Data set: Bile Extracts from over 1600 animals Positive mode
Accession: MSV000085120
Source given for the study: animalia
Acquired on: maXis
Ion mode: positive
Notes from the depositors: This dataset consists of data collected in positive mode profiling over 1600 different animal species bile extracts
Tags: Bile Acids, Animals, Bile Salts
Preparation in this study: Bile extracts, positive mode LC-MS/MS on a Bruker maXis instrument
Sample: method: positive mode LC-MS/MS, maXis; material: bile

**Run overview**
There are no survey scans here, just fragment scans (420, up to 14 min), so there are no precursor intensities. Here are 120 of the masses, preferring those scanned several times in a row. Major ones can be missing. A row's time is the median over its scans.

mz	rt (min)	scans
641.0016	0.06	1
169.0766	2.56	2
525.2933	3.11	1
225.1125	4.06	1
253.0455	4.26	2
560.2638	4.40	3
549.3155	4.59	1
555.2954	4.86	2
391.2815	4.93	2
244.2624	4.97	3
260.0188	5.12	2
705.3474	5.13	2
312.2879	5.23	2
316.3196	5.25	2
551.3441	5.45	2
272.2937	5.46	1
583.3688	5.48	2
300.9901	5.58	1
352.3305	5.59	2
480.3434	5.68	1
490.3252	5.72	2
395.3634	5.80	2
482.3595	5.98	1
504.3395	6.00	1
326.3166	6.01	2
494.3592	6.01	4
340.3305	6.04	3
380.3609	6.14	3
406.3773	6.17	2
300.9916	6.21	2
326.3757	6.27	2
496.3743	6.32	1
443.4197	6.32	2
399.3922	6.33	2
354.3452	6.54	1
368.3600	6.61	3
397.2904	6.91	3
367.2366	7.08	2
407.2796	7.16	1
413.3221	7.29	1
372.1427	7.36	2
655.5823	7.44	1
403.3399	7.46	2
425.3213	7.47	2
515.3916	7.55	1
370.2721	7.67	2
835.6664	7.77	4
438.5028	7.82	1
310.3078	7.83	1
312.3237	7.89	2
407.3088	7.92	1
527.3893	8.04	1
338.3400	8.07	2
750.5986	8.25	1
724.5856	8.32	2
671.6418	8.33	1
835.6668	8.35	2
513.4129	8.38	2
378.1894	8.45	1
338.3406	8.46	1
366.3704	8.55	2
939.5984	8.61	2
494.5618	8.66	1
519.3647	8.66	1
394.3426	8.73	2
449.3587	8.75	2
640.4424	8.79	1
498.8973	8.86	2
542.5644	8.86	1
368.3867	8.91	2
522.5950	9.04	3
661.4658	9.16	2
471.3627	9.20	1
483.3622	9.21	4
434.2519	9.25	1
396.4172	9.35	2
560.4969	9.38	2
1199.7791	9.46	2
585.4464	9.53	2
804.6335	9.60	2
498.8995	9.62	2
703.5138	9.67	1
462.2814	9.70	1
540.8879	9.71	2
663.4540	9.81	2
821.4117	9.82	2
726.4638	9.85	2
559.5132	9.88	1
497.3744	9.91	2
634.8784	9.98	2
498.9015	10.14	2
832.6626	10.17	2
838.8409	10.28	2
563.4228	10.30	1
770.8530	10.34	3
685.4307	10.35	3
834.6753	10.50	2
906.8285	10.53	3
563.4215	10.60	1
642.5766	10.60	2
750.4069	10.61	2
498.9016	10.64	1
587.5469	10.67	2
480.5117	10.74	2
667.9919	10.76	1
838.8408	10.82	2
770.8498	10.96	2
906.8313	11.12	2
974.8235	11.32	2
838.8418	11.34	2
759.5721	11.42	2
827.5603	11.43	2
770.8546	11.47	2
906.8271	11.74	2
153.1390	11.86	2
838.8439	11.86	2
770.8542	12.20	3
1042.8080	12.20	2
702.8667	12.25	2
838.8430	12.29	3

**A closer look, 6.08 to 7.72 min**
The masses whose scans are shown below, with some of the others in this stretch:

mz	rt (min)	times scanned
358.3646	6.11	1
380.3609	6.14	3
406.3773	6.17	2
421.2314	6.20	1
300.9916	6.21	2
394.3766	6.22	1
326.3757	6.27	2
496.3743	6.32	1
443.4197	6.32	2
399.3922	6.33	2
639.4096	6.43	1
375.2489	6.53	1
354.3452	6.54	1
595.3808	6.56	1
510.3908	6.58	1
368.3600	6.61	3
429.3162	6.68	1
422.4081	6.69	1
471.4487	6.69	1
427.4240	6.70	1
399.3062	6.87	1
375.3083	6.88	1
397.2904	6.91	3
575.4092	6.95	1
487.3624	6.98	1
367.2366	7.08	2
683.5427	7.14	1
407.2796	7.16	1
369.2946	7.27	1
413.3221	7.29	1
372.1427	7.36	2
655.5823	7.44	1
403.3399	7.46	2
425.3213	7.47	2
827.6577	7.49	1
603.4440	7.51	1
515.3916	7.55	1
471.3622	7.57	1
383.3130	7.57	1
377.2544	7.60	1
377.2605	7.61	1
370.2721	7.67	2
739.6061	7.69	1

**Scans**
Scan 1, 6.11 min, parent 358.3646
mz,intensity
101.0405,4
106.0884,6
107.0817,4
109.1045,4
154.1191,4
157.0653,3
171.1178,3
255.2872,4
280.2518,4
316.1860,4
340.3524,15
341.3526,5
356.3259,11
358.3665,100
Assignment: Ion formula C22H48NO2+; adduct and structure open. This scan alone may not settle the call.

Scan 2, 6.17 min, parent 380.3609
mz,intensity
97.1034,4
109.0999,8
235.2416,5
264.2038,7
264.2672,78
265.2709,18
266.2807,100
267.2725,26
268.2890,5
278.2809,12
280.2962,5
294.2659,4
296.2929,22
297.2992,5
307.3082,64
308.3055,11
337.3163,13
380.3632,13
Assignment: Ion formula probably C23H46N3O+. Another ion of the same compound would help confirm this.
Peak assignments: 109.0999: C8H13+ | 235.2416: C17H31+ | 264.2672: C18H34N+ | 296.2929: C19H38NO+ (loss of C4H8N2) | 307.3082: C20H39N2+ (loss of C3H7NO) | 308.3055: C19H38N3+ (loss of C4H8O) | 380.3632: C23H46N3O+ (precursor)

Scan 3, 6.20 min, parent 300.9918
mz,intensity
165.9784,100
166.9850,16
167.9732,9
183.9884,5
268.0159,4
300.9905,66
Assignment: C14H9N2S3+; most likely C14H8N2S3 as [M+H]+. No structure assigned.
Peak assignments: 165.9784: C7H4NS2+ | 300.9905: C14H9N2S3+ (precursor)
Ranked candidates for C14H8N2S3 [M+H]+: 2-(1,3-benzothiazol-2-ylsulfanyl)-1,3-benzothiazole, c1ccc2sc(Sc3nc4ccccc4s3)nc2c1, p=0.32 | 1-isothiocyanato-4-(4-isothiocyanatophenyl)sulfanylbenzene, S=C=Nc1ccc(Sc2ccc(N=C=S)cc2)cc1, p=0.06 | other, p=0.62

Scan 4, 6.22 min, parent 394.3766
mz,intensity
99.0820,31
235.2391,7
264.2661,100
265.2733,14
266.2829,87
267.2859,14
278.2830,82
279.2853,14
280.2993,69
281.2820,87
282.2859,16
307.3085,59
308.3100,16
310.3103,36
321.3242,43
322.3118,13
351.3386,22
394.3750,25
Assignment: Formula candidates: C24H48N3O+ 0.28.

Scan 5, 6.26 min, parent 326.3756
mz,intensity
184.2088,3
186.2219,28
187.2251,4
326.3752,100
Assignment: [M]+ of C22H48N: Didecyl-dimethylammonium, CCCCCCCCCC[N+](C)(C)CCCCCCCCCC, or an isomer much like it. Likely class: Organonitrogen compounds.
Peak assignments: 186.2219: C12H28N+ | 326.3752: C22H48N+ (precursor)

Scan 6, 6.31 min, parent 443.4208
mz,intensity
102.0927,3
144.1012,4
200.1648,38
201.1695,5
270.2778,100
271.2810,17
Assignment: Formula candidates: C26H55N2O3+ 0.50. Top candidate: [M+H]+ of C26H54N2O3. If C26H55N2O3+: peaks explained: 270.2778 C17H36NO+, 200.1648 C11H22NO2+.

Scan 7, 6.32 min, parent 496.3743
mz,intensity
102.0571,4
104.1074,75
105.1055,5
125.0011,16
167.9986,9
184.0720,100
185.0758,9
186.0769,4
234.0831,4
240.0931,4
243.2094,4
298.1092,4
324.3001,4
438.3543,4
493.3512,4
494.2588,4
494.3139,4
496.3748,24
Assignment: Ion formula probably C25H55NO6P+. Likely class: Glycerophospholipids.
Peak assignments: 104.1074: C5H14NO+ | 125.0011: C2H6O4P+ | 184.0720: C5H15NO4P+ | 496.3748: C25H55NO6P+ (precursor)

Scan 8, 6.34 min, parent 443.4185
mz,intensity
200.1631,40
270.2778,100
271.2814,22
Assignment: Formula candidates: C26H55N2O3+ 0.36.

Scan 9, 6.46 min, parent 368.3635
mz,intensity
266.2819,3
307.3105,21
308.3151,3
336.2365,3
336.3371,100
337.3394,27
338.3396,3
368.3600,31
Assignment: Formula candidates: C22H46N3O+ 0.34. Neutral losses: CH4O to 336.3371.

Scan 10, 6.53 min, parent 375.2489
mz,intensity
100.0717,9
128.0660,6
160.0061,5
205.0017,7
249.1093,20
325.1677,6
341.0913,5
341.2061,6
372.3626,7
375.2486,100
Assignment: Ion formula probably C23H35O4+. This scan alone may not settle the call.

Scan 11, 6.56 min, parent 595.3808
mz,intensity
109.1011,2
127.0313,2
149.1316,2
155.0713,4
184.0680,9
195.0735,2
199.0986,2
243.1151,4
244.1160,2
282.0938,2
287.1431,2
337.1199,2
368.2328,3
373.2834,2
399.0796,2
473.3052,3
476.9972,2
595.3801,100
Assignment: Ion formula probably C31H56NaO9+. Another ion of the same compound would help confirm this.

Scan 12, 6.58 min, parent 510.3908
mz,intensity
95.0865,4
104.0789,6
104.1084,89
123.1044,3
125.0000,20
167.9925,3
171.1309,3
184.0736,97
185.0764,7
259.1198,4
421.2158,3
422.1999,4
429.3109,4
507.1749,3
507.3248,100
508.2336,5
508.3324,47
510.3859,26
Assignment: Ion formula C26H57NO6P+; adduct and structure open.
Peak assignments: 104.1084: C5H14NO+ | 125.0000: C2H6O4P+ | 184.0736: C5H15NO4P+ | 510.3859: C26H57NO6P+ (precursor)

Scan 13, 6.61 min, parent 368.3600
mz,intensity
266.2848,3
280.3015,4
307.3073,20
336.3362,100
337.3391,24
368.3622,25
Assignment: Formula candidates: C22H46N3O+ 0.22. Neutral losses: CH4O to 336.3362.

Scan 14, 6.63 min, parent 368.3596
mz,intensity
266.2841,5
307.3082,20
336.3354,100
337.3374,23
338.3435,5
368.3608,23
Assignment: Formula candidates: C22H46N3O+ 0.09. Neutral losses: CH4O to 336.3354.

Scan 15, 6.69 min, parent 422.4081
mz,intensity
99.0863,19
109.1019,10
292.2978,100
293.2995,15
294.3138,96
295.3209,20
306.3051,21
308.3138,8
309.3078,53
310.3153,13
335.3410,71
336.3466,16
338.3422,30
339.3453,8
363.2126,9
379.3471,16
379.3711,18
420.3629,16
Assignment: Formula candidates: C26H52N3O+ 0.31. By mass alone: 109.1019 C8H13+.

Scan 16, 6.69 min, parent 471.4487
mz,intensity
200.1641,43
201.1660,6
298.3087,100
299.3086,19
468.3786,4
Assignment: Formula candidates: C28H59N2O3+ 0.36.

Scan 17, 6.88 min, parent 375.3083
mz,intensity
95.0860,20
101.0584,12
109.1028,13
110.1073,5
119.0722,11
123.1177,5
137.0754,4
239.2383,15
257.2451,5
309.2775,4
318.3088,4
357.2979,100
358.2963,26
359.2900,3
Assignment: C21H43O5+; most likely C21H42O5 as [M+H]+. No structure assigned. This scan alone may not settle the call.
Peak assignments: 95.0860: C7H11+ | 101.0584: C5H9O2+ | 123.1177: C9H15+ | 239.2383: C16H31O+ | 257.2451: C16H33O2+ | 357.2979: C21H41O4+ (loss of H2O)

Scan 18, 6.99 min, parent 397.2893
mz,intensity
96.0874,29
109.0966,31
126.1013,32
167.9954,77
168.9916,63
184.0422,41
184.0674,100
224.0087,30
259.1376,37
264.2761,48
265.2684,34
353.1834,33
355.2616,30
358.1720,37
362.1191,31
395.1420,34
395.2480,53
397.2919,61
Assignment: Comes out with scan 17, and together they fit one molecule, C21H42O5, as [M+H]+ there and [M+Na]+ here. So this ion is probably C21H42NaO5+.

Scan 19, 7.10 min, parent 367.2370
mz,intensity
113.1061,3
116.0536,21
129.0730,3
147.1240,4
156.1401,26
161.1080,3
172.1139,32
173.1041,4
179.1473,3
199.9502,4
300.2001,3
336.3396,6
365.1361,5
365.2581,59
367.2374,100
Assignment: By mass alone: 147.1240 C5H15N4O+, 113.1061 C6H13N2+.

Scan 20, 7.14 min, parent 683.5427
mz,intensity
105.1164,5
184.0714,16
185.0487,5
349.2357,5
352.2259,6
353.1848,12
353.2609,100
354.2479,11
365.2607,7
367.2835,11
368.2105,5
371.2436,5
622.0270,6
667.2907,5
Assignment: Ion formula probably C38H76NaO8+. This scan alone may not settle the call. Much of the strong signal is not assigned to this ion.

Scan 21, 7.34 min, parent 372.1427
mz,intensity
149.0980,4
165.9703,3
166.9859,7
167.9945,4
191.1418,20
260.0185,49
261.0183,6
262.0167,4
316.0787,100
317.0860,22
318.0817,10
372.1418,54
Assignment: C21H26NOS2+; most likely C21H25NOS2 as [M+H]+. No structure assigned.

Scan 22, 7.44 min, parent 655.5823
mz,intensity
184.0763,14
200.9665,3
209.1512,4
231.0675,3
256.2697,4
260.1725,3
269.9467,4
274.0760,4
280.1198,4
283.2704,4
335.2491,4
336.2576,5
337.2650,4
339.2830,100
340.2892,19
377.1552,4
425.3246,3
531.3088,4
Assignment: Ion formula probably C38H80NaO6+. This scan alone may not settle the call. Much of the strong signal is not assigned to this ion.

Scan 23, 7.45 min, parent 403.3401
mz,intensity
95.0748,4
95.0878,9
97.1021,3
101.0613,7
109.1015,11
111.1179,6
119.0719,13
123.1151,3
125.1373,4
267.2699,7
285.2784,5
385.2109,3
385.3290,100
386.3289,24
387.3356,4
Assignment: C23H47O5+; most likely C23H46O5 as [M+H]+. No structure assigned.
Peak assignments: 109.1015: C8H13+ | 111.1179: C8H15+ | 267.2699: C18H35O+ | 285.2784: C18H37O2+ | 385.3290: C23H45O4+ (loss of H2O)
Ranked candidates for C23H46O5 [M+H]+: [3-hydroxy-2,2-bis(hydroxymethyl)propyl] octadecanoate, CCCCCCCCCCCCCCCCCC(=O)OCC(CO)(CO)CO, p=0.17 | CC(C)CCCCCCCCCCCCCCC(=O)OCC(CO)(CO)CO, p=0.16 | CC(CCC(C(=O)OCC(CO)(CO)CO)C(C)CC(C)(C)C)CC(C)(C)C, p=0.03 | other, p=0.64

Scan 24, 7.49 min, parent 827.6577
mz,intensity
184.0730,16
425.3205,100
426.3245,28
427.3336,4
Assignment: Appears at about the same time as scan 23, and the two masses fit one molecule, C23H46O5, as [M+H]+ there and [2M+Na]+ here. The ion is then C46H92NaO10+.

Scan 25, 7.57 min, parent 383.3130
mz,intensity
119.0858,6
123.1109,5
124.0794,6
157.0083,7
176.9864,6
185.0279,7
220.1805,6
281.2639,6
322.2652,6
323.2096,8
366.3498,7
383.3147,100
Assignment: Ion formula probably C26H40NO+. The selected precursor is its M+1 isotope peak.

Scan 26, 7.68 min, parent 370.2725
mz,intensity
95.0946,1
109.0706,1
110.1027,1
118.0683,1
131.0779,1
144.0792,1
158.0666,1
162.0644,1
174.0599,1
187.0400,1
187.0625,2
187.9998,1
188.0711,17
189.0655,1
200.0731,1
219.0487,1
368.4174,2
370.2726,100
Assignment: Ion formula probably C24H36NO2+.
Peak assignments: 188.0711: C11H10NO2+ | 370.2726: C24H36NO2+ (precursor)

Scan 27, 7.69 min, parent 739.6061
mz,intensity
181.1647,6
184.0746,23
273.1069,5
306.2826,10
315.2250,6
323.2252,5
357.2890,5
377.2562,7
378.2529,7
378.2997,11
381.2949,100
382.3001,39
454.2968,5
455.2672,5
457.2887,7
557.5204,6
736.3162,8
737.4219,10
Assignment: Ion formula C42H84NaO8+; adduct and structure open. This scan alone may not settle the call.
Peak assignments: 377.2562: C19H37O7+ | 381.2949: C21H42NaO4+ | 557.5204: C36H70NaO2+

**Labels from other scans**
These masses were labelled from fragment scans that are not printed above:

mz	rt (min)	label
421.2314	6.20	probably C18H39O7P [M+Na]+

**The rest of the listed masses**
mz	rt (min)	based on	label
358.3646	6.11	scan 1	probably C22H48NO2+
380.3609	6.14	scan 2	tentatively C23H46N3O+
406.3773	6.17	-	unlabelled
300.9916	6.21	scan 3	probably C14H8N2S3 [M+H]+
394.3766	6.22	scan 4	unlabelled
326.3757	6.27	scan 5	Didecyl-dimethylammonium or an isomer, C22H48N [M]+, usually a lab contaminant
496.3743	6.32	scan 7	tentatively C25H55NO6P+
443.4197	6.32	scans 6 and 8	unlabelled
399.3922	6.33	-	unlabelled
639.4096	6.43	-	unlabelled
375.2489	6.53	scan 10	tentatively C23H35O4+
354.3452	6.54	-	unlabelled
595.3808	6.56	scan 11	tentatively C31H56NaO9+
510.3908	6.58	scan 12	C26H57NO6P+
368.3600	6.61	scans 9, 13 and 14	unlabelled
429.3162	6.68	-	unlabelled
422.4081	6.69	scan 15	unlabelled
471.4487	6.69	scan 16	unlabelled
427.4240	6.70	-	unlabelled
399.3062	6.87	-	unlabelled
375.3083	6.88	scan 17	probably C21H42O5 [M+H]+
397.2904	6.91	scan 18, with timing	probably [M+Na]+ of the molecule that gives 375.3083 (C21H42O5)
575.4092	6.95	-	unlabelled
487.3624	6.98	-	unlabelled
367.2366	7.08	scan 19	unlabelled
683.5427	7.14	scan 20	tentatively C38H76NaO8+ (the spectrum may be mixed)
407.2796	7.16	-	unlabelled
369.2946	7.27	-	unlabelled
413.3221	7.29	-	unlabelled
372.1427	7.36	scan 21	probably C21H25NOS2 [M+H]+
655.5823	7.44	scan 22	tentatively C38H80NaO6+ (the spectrum may be mixed)
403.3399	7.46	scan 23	probably C23H46O5 [M+H]+
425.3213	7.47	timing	probably [M+Na]+ of the molecule that gives 403.3399 (C23H46O5)
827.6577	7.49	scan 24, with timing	probably [2M+Na]+ of the molecule that gives 403.3399 (C23H46O5)
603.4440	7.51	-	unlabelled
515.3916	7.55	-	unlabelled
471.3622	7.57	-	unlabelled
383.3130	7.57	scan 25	perhaps an isotope peak of C26H40NO+
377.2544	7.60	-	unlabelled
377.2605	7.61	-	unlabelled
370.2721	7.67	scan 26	tentatively C24H36NO2+
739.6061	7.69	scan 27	probably C42H84NaO8+

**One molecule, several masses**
- At 6.88 min, 2 masses probably come from one molecule, C21H42O5: 375.3083 [M+H]+ and 397.2904 [M+Na]+.
- At 7.46 min, 3 masses probably come from one molecule, C23H46O5: 403.3399 [M+H]+, 425.3213 [M+Na]+ and 827.6577 [2M+Na]+.